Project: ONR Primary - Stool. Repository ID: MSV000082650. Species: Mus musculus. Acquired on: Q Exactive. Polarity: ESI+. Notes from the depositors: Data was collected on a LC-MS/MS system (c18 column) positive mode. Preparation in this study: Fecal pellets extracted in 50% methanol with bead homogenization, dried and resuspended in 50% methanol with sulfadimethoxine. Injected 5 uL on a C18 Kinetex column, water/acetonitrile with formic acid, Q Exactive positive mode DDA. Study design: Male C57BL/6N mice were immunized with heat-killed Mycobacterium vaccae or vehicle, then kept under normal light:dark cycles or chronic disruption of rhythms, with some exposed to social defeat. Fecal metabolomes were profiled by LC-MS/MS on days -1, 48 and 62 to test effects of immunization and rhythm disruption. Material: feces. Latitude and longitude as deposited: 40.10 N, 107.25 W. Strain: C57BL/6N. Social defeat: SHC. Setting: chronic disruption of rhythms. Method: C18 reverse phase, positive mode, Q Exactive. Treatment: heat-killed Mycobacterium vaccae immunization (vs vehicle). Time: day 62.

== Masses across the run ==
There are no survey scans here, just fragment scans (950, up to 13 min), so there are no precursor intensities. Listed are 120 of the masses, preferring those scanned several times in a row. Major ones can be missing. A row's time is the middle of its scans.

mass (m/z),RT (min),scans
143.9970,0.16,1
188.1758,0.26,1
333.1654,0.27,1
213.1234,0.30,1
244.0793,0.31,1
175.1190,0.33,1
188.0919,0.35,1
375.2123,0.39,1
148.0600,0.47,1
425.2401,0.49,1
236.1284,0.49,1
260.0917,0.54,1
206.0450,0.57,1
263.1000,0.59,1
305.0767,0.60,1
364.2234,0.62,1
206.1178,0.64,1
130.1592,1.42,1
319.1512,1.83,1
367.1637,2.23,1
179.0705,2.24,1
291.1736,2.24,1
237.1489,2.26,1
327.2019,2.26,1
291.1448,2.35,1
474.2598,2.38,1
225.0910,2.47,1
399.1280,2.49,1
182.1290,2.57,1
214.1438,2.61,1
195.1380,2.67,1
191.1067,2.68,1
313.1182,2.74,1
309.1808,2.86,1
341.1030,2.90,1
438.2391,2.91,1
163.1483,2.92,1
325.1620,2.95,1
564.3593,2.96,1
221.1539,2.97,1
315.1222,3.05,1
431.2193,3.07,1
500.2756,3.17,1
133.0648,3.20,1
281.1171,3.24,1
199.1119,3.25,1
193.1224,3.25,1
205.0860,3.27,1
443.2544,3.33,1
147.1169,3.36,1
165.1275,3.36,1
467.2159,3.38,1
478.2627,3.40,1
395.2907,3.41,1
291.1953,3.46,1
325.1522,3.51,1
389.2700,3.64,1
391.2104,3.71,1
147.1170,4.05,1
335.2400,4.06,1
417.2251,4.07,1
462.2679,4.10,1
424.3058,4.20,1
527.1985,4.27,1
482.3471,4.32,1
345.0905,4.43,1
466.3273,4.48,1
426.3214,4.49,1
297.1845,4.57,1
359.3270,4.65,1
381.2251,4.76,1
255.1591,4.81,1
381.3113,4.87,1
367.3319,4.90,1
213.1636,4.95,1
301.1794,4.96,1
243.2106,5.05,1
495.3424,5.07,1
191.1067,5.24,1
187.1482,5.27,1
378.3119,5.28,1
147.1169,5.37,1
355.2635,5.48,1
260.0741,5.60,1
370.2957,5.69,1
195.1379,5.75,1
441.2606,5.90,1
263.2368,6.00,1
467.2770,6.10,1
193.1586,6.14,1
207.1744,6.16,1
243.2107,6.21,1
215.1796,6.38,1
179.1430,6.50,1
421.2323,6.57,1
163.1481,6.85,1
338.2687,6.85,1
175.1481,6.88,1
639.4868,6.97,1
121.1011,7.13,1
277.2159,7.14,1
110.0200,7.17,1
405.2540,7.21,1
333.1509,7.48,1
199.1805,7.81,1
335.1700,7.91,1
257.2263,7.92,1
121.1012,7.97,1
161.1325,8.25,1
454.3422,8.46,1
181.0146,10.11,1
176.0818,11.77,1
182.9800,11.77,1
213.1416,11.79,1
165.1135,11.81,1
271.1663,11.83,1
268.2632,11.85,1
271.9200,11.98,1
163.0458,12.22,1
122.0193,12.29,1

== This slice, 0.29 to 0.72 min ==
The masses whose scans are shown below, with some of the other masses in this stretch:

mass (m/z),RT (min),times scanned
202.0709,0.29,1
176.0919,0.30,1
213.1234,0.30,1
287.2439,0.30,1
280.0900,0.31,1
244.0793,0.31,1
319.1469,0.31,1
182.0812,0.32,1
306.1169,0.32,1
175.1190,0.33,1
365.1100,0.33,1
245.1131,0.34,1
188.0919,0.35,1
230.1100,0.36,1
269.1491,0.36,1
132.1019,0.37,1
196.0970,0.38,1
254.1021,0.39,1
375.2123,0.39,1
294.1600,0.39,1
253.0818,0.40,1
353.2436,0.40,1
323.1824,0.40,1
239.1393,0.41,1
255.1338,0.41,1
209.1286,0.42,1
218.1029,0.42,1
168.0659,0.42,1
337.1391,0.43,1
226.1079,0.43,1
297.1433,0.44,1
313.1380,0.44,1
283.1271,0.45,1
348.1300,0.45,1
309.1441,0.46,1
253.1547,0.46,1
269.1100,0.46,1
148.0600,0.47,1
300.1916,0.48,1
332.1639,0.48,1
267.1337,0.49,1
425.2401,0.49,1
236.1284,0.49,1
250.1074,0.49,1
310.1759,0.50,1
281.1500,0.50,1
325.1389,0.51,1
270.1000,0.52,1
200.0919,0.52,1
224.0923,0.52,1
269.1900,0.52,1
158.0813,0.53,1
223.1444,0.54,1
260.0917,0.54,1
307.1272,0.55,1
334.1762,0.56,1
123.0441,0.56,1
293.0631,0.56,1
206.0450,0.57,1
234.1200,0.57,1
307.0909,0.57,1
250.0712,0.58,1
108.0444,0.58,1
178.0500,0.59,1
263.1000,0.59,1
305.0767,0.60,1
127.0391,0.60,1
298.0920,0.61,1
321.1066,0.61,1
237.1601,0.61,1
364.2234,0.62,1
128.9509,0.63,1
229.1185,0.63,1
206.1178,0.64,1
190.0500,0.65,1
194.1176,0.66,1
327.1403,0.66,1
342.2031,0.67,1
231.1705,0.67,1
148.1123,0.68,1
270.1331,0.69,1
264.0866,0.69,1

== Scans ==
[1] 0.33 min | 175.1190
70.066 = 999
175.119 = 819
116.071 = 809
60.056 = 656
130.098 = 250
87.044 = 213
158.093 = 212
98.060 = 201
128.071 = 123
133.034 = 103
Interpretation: Composition C6H15N4O2+; not identified further. Likely class: Carboxylic acids and derivatives. Possibly formed in the source.
Fragment ions:
  m/z 70.066 C4H8N+
  m/z 87.044 C4H7O2+
  m/z 98.060 C5H8NO+
  m/z 116.071 C5H10NO2+
  m/z 130.098 C5H12N3O+
  m/z 158.093 C6H12N3O2+
  m/z 175.119 precursor

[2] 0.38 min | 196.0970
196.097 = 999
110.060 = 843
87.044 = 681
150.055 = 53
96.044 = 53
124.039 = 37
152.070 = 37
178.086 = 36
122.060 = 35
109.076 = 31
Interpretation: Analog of Acetaminophen (CC(=O)Nc1ccc(O)cc1); mass difference +44.0262, +C2H4O. Likely C10H13NO3, observed as [M+H]+. Treat the relationship as a lead only.
Fragment ions:
  m/z 87.044 C4H7O2+
  m/z 110.060 C6H8NO+
  m/z 152.070 C8H10NO2+
  m/z 178.086 C10H12NO2+
  m/z 196.097 precursor

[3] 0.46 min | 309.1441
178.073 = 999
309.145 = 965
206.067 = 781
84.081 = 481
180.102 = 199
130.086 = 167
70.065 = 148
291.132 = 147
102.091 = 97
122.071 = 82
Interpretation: Tentative composition C15H21N2O5+. The call may need more than this one scan.

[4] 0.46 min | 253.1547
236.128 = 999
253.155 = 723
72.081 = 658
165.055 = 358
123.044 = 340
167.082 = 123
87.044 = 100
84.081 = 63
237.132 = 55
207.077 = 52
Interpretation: Composition C13H21N2O3+; not identified further. Likely class: Phenols.
Fragment ions:
  m/z 72.081 C4H10N+
  m/z 84.081 C5H10N+
  m/z 87.044 C4H7O2+
  m/z 123.044 C7H7O2+
  m/z 165.055 C9H9O3+
  m/z 167.082 C8H11N2O2+
  m/z 236.128 C13H18NO3+
  m/z 253.155 precursor

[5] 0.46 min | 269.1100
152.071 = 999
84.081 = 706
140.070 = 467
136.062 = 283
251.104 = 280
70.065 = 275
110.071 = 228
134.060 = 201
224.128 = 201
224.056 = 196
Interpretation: Fragments with one fitting formula: 140.070 C7H10NO2+, 136.062 C5H6N5+, 84.081 C5H10N+, 70.065 C4H8N+. Commonly read as 136.062 (protonated adenine), 84.081 (lysine or pipecolate immonium), 70.065 (proline immonium), though other structures fit.

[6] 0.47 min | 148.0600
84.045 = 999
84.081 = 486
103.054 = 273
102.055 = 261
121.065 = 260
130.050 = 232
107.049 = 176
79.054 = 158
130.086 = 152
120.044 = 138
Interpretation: glutamic acid, NC(CCC(=O)O)C(=O)O; C5H9NO4, [M+H]+. No standard was run.

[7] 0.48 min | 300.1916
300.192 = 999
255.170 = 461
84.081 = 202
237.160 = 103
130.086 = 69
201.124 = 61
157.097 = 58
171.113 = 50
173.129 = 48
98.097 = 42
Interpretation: Tentative composition C14H26N3O4+. A better scan would help confirm this.
Fragment ions:
  m/z 84.081 C5H10N+
  m/z 98.097 C6H12N+
  m/z 130.086 C6H12NO2+
  m/z 157.097 C7H13N2O2+
  m/z 171.113 C8H15N2O2+
  m/z 173.129 C8H17N2O2+
  m/z 201.124 C9H17N2O3+
  m/z 237.160 C13H21N2O2+
  m/z 255.170 C13H23N2O3+
  m/z 300.192 precursor

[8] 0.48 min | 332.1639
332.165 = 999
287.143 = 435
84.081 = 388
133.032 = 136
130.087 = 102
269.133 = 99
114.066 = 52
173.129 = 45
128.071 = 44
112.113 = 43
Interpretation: Tentative composition C14H26N3O4S+.
Fragment ions:
  m/z 84.081 C5H10N+
  m/z 112.113 C7H14N+
  m/z 114.066 C4H8N3O+
  m/z 128.071 C6H10NO2+
  m/z 130.087 C6H12NO2+
  m/z 133.032 C5H9O2S+
  m/z 173.129 C8H17N2O2+
  m/z 269.133 C13H21N2O2S+
  m/z 287.143 C13H23N2O3S+
  m/z 332.165 precursor

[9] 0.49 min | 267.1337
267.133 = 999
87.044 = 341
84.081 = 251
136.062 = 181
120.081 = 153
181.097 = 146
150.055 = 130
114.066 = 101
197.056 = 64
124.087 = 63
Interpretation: Tentative composition C13H19N2O4+. A better scan would help confirm this.
Fragment ions:
  m/z 84.081 C5H10N+
  m/z 87.044 C4H7O2+
  m/z 120.081 C8H10N+
  m/z 150.055 C8H8NO2+
  m/z 181.097 C9H13N2O2+
  m/z 197.056 C8H9N2O4+
  m/z 267.133 precursor

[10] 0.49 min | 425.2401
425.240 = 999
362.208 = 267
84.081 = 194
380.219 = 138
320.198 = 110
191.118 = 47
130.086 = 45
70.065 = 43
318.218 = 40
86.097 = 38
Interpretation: Likely formula C20H32N4O6 ([M+H]+, ion C20H33N4O6+). Likely class: Carboxylic acids and derivatives.
Fragment ions:
  m/z 70.065 C4H8N+
  m/z 84.081 C5H10N+
  m/z 86.097 C5H12N+
  m/z 130.086 C6H12NO2+
  m/z 191.118 C11H15N2O+
  m/z 318.218 C18H28N3O2+
  m/z 320.198 C17H26N3O3+
  m/z 362.208 C19H28N3O4+
  m/z 380.219 C19H30N3O5+
  m/z 425.240 precursor

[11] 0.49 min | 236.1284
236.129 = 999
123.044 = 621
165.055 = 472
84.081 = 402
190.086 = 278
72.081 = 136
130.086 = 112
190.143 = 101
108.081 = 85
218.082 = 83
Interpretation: Likely formula C13H17NO3 ([M+H]+, ion C13H18NO3+).
Possible structures for C13H17NO3 [M+H]+ (probability):
  3-(3,4-dihydroxyphenyl)-1-pyrrolidin-1-ylpropan-1-one, O=C(CCc1ccc(O)c(O)c1)N1CCCC1 12%
  3-(4-hydroxyphenyl)-2-pyrrolidin-1-ylpropanoic acid, O=C(O)C(Cc1ccc(O)cc1)N1CCCC1 4%
  other 84%
Fragment ions:
  m/z 72.081 C4H10N+
  m/z 84.081 C5H10N+
  m/z 108.081 C7H10N+
  m/z 123.044 C7H7O2+
  m/z 130.086 C6H12NO2+
  m/z 165.055 C9H9O3+
  m/z 190.086 C11H12NO2+
  m/z 236.129 precursor

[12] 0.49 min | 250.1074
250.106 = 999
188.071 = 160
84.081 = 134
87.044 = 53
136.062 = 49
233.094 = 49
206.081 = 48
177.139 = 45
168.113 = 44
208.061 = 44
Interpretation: Likely formula C13H15NO4 ([M+H]+, ion C13H16NO4+).
Fragment ions:
  m/z 84.081 C5H10N+
  m/z 87.044 C4H7O2+
  m/z 188.071 C11H10NO2+
  m/z 206.081 C11H12NO3+
  m/z 208.061 C10H10NO4+
  m/z 250.106 precursor

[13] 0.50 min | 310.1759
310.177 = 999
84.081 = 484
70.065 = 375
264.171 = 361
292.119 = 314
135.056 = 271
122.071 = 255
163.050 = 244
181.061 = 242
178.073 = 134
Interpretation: Likely formula C15H23N3O4 ([M+H]+, ion C15H24N3O4+).
Possible structures for C15H23N3O4 [M+H]+ (probability):
  Pro-Pro-Pro, O=C(O)C1CCCN1C(=O)C1CCCN1C(=O)C1CCCN1 31%
  tyrosyllysine, NCCCCC(NC(=O)C(N)Cc1ccc(O)cc1)C(=O)O 4%
  H-Lys-Tyr-OH, NCCCCC(N)C(=O)NC(Cc1ccc(O)cc1)C(=O)O 3%
  other 62%
Fragment ions:
  m/z 70.065 C4H8N+
  m/z 84.081 C5H10N+
  m/z 122.071 C6H8N3+
  m/z 135.056 C7H7N2O+
  m/z 163.050 C8H7N2O2+
  m/z 181.061 C8H9N2O3+
  m/z 264.171 C14H22N3O2+
  m/z 310.177 precursor

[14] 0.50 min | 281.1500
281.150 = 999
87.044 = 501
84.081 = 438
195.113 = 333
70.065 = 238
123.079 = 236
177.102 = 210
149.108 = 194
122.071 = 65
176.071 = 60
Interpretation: Composition C14H21N2O4+; not identified further. A better scan would help confirm this.
Fragment ions:
  m/z 70.065 C4H8N+
  m/z 84.081 C5H10N+
  m/z 87.044 C4H7O2+
  m/z 149.108 C9H13N2+
  m/z 176.071 C10H10NO2+
  m/z 177.102 C10H13N2O+
  m/z 195.113 C10H15N2O2+
  m/z 281.150 precursor

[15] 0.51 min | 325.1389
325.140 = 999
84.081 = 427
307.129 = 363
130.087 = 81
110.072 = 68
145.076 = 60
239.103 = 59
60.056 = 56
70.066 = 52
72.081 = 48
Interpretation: Tentative composition C15H21N2O6+. A better scan would help confirm this.
Fragment ions:
  m/z 70.066 C4H8N+
  m/z 72.081 C4H10N+
  m/z 84.081 C5H10N+
  m/z 130.087 C6H12NO2+
  m/z 145.076 C9H9N2+
  m/z 239.103 C11H15N2O4+
  m/z 307.129 C15H19N2O5+
  m/z 325.140 precursor

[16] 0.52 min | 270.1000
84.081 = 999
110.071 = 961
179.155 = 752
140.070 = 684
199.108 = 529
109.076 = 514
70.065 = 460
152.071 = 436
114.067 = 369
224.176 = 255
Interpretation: Fragments with one fitting formula: 152.071 C8H10NO2+, 140.070 C7H10NO2+, 110.071 C5H8N3+, 109.076 C6H9N2+, 84.081 C5H10N+, 70.065 C4H8N+. Commonly read as 110.071 (histidine immonium), 84.081 (lysine or pipecolate immonium), 70.065 (proline immonium), though other structures fit.

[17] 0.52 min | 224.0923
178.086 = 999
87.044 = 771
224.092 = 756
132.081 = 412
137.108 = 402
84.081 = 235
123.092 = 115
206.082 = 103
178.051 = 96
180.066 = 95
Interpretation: Tentative composition C11H14NO4+.
Fragment ions:
  m/z 84.081 C5H10N+
  m/z 87.044 C4H7O2+
  m/z 132.081 C9H10N+
  m/z 178.051 C9H8NO3+
  m/z 178.086 C10H12NO2+
  m/z 180.066 C9H10NO3+
  m/z 206.082 C11H12NO3+
  m/z 224.092 precursor

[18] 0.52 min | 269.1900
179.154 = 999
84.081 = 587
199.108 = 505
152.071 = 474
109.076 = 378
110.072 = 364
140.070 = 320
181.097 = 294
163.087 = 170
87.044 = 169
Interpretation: No confident match or formula.

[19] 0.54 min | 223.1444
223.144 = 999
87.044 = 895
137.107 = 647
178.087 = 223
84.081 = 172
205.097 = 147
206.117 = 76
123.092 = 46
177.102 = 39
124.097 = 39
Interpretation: Tentative composition C12H19N2O2+.
Fragment ions:
  m/z 84.081 C5H10N+
  m/z 87.044 C4H7O2+
  m/z 123.092 C7H11N2+
  m/z 137.107 C8H13N2+
  m/z 177.102 C10H13N2O+
  m/z 178.087 C10H12NO2+
  m/z 223.144 precursor

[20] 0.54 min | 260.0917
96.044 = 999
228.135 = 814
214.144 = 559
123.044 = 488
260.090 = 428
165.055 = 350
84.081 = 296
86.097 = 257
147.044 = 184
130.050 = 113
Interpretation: Likely formula C14H14NO4 ([M]+, ion C14H14NO4+).
Possible structures for C14H14NO4 [M]+ (probability):
  O=C(O)C(Cc1ccc(O)cc1)[n+]1cccc(O)c1 (in silico) 18%
  other 82%
Fragment ions:
  m/z 96.044 C5H6NO+
  m/z 123.044 C7H7O2+
  m/z 130.050 C5H8NO3+
  m/z 147.044 C9H7O2+
  m/z 165.055 C9H9O3+
  m/z 260.090 precursor

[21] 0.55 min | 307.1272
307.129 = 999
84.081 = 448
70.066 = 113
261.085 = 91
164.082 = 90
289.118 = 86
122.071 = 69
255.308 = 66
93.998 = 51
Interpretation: Precursor loses C2H6O to 261.085. Fragments with one fitting formula: 122.071 C6H8N3+, 84.081 C5H10N+, 70.066 C4H8N+. Commonly read as 84.081 (lysine or pipecolate immonium), 70.066 (proline immonium), though other structures fit.

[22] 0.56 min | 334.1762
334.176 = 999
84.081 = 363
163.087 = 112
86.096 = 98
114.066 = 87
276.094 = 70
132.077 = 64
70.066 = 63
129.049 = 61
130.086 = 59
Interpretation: Formula candidates: C17H24N3O4+, score 0.89. Top candidate: [M+H]+ of C17H23N3O4. Assuming C17H24N3O4+: peaks explained: 163.087 C9H11N2O+, 132.077 C4H10N3O2+, 130.086 C6H12NO2+, 114.066 C4H8N3O+, 86.096 C5H12N+, 84.081 C5H10N+, 70.066 C4H8N+.

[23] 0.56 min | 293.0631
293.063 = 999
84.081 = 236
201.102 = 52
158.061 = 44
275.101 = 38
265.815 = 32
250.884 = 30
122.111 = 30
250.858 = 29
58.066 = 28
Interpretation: Fragments with one fitting formula: 84.081 C5H10N+, 58.066 C3H8N+. Commonly read as 84.081 (lysine or pipecolate immonium), though other structures fit.

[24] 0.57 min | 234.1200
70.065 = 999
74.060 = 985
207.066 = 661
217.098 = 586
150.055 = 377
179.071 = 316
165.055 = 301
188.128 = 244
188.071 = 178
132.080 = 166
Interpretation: Fragments with one fitting formula: 74.060 C3H8NO+, 70.065 C4H8N+. Commonly read as 70.065 (proline immonium), though other structures fit.

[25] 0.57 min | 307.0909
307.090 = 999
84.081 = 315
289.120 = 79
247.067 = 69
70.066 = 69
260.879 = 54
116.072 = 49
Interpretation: Tentative composition C12H16N2NaO6+. A better scan would help confirm this.
Fragment ions:
  m/z 70.066 C4H8N+
  m/z 84.081 C5H10N+
  m/z 116.072 C5H10NO2+
  m/z 307.090 precursor

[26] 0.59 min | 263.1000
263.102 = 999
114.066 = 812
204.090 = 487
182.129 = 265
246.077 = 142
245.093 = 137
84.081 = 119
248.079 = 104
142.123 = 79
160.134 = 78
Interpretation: Composition C11H16N2NaO4+; not identified further. Another ion of the same compound would help confirm this.

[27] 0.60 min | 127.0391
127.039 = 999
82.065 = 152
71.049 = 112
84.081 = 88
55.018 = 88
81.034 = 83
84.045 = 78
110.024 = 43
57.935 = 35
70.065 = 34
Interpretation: Precursor loses CH2O2 to 81.034. Fragments with one fitting formula: 81.034 C5H5O+, 71.049 C4H7O+, 55.018 C3H3O+.

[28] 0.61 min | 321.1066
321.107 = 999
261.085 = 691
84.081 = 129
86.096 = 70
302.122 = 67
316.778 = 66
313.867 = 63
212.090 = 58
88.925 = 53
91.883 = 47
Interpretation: Tentative composition C13H18N2NaO6+. A better scan would help confirm this.
Fragment ions:
  m/z 84.081 C5H10N+
  m/z 86.096 C5H12N+
  m/z 212.090 C8H15NNaO4+
  m/z 261.085 C11H14N2NaO4+
  m/z 321.107 precursor

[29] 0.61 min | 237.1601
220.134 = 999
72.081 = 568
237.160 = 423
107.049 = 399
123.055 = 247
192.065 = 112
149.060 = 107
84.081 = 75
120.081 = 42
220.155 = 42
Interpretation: [M+H]+ of C13H20N2O2; best candidate, uncertain: N-(4-aminobutyl)-3-(4-hydroxyphenyl)propanimidic acid, NCCCCNC(=O)CCc1ccc(O)cc1.
Possible structures for C13H20N2O2 [M+H]+ (probability):
  N-(4-aminobutyl)-3-(4-hydroxyphenyl)propanimidic acid, NCCCCNC(=O)CCc1ccc(O)cc1 62%
  N-(4-aminobutyl)-3-(2-hydroxyphenyl)propanamide, NCCCCNC(=O)CCc1ccccc1O 4%
  other 34%
Fragment ions:
  m/z 72.081 C4H10N+
  m/z 84.081 C5H10N+
  m/z 107.049 C7H7O+
  m/z 120.081 C8H10N+
  m/z 123.055 C6H7N2O+
  m/z 149.060 C9H9O2+
  m/z 220.134 C13H18NO2+
  m/z 237.160 precursor

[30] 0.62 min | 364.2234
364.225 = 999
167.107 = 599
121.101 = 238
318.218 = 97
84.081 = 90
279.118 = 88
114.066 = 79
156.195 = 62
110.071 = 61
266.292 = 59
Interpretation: Tentative composition C19H30N3O4+. A better scan would help confirm this.
Fragment ions:
  m/z 84.081 C5H10N+
  m/z 110.071 C5H8N3+
  m/z 114.066 C4H8N3O+
  m/z 121.101 C9H13+
  m/z 167.107 C10H15O2+
  m/z 318.218 C18H28N3O2+
  m/z 364.225 precursor

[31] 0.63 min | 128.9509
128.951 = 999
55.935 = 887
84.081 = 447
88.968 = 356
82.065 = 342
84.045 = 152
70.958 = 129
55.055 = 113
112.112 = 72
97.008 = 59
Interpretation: Reads as inorganic or metal-containing ion.

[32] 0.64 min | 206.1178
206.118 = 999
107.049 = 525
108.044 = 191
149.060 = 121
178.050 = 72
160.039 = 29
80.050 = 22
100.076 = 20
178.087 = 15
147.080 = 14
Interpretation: Likely formula C12H15NO2 ([M+H]+, ion C12H16NO2+).
Possible structures (probability):
  N-cyclopropyl-3-(4-hydroxyphenyl)propanamide, O=C(CCc1ccc(O)cc1)NC1CC1 as [M+H]+ 26%
  O=C(CCc1ccc(O)cc1)NCCCO as [M+H-H2O]+ (in silico) 3%
  other 71%
Fragment ions:
  m/z 80.050 C5H6N+
  m/z 107.049 C7H7O+
  m/z 108.044 C6H6NO+
  m/z 149.060 C9H9O2+
  m/z 206.118 precursor

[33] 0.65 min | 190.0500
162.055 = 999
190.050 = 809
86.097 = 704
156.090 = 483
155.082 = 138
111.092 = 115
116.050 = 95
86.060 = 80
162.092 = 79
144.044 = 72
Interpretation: Likely formula C10H7NO3 ([M+H]+, ion C10H8NO3+).

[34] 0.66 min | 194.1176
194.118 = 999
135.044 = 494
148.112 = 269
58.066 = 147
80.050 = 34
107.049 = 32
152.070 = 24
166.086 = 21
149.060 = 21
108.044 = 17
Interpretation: [M]+ of C11H16NO2; best candidate, uncertain: (4-carboxyphenyl)methyl-trimethylazanium, C[N+](C)(C)Cc1ccc(C(=O)O)cc1.
Possible structures for C11H16NO2 [M]+ (probability):
  (4-carboxyphenyl)methyl-trimethylazanium, C[N+](C)(C)Cc1ccc(C(=O)O)cc1 54%
  (3-carboxyphenyl)methyl-trimethylazanium, C[N+](C)(C)Cc1cccc(C(=O)O)c1 6%
  other 40%
Fragment ions:
  m/z 58.066 C3H8N+
  m/z 80.050 C5H6N+
  m/z 107.049 C7H7O+
  m/z 135.044 C8H7O2+
  m/z 148.112 C10H14N+
  m/z 149.060 C9H9O2+
  m/z 152.070 C8H10NO2+
  m/z 166.086 C9H12NO2+
  m/z 194.118 precursor

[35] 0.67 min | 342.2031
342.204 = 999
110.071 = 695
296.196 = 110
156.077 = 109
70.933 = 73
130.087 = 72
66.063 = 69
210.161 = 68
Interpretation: Likely formula C16H27N3O5 ([M+H]+, ion C16H28N3O5+). Likely class: Carboxylic acids and derivatives.
Possible structures for C16H27N3O5 [M+H]+ (probability):
  O=C(CC(O)CCCCCCCO)NC(Cc1cnc[nH]1)C(=O)O (in silico) 16%
  other 84%
Fragment ions:
  m/z 110.071 C5H8N3+
  m/z 130.087 C6H12NO2+
  m/z 156.077 C6H10N3O2+
  m/z 210.161 C11H20N3O+
  m/z 296.196 C15H26N3O3+
  m/z 342.204 precursor

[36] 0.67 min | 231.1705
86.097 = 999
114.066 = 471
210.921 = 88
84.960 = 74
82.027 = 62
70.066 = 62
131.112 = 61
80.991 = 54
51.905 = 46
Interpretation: Tentative composition C11H23N2O3+. Likely class: Carboxylic acids and derivatives.
Fragment ions:
  m/z 70.066 C4H8N+
  m/z 86.097 C5H12N+

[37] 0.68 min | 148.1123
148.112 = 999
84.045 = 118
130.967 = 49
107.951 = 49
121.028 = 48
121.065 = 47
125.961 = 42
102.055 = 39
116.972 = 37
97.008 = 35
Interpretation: Composition C10H14N+; not identified further. Possibly formed in the source.

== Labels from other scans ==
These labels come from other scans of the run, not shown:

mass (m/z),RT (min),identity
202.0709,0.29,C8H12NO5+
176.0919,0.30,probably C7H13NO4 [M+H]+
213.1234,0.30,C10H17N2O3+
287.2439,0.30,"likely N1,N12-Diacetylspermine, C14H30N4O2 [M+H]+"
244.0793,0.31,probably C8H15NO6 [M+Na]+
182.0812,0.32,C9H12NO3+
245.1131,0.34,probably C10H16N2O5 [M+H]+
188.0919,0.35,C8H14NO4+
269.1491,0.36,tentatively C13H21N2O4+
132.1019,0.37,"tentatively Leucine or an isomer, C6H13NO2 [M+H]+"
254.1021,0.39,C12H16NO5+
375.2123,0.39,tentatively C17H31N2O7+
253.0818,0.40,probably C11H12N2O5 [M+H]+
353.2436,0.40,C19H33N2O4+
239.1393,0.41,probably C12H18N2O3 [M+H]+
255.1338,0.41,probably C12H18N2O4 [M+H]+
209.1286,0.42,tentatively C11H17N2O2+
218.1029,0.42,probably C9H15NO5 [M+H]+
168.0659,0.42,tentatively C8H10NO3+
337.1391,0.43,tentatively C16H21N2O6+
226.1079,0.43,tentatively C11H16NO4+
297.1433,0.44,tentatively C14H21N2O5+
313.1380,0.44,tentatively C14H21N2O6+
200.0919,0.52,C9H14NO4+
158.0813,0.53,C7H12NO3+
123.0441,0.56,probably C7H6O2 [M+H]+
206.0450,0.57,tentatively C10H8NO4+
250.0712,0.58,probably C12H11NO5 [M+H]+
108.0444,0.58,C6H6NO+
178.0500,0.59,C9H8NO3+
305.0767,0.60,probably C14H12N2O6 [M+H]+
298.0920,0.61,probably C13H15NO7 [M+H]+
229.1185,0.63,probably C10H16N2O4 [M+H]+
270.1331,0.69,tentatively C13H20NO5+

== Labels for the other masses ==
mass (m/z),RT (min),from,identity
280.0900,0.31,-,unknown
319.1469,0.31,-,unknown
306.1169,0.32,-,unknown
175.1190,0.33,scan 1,C6H15N4O2+
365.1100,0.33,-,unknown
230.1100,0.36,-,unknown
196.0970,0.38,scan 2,probably C10H13NO3 [M+H]+
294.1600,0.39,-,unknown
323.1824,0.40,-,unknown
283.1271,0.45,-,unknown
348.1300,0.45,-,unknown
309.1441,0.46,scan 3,tentatively C15H21N2O5+
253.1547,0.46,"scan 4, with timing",probably [M+NH4]+ of the molecule that gives 236.1284 (C13H17NO3)
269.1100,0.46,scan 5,unknown
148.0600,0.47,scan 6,"likely glutamic acid, C5H9NO4 [M+H]+"
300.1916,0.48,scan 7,tentatively C14H26N3O4+
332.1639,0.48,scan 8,tentatively C14H26N3O4S+
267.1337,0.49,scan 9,tentatively C13H19N2O4+
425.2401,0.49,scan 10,probably C20H32N4O6 [M+H]+
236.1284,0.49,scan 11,probably C13H17NO3 [M+H]+
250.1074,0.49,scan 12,probably C13H15NO4 [M+H]+
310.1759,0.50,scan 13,probably C15H23N3O4 [M+H]+
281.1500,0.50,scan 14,probably C14H21N2O4+
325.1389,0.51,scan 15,tentatively C15H21N2O6+
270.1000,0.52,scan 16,unknown
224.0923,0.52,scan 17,tentatively C11H14NO4+
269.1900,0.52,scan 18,unknown
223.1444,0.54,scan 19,tentatively C12H19N2O2+
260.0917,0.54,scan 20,probably C14H14NO4 [M]+
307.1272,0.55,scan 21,unknown
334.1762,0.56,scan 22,unknown
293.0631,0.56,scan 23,unknown
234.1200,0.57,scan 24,unknown
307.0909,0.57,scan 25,tentatively C12H16N2NaO6+
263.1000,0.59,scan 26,probably C11H16N2NaO4+
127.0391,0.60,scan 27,unknown
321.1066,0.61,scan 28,tentatively C13H18N2NaO6+
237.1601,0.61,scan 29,"tentatively N-(4-aminobutyl)-3-(4-hydroxyphenyl)propanimidic acid, C13H20N2O2 [M+H]+"
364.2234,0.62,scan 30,tentatively C19H30N3O4+
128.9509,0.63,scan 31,probably an inorganic or metal-containing ion
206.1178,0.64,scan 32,probably C12H15NO2 [M+H]+
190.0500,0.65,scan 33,probably C10H7NO3 [M+H]+
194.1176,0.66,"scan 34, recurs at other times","tentatively (4-carboxyphenyl)methyl-trimethylazanium, C11H16NO2 [M]+, usually a lab contaminant (perhaps background, or a peak's tail)"
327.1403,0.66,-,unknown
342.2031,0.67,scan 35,probably C16H27N3O5 [M+H]+
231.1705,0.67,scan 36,tentatively C11H23N2O3+
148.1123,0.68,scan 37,probably C10H14N+
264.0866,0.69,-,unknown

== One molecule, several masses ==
- At 0.49 min, 2 masses probably come from one molecule, C13H17NO3: 236.1284 [M+H]+ and 253.1547 [M+NH4]+.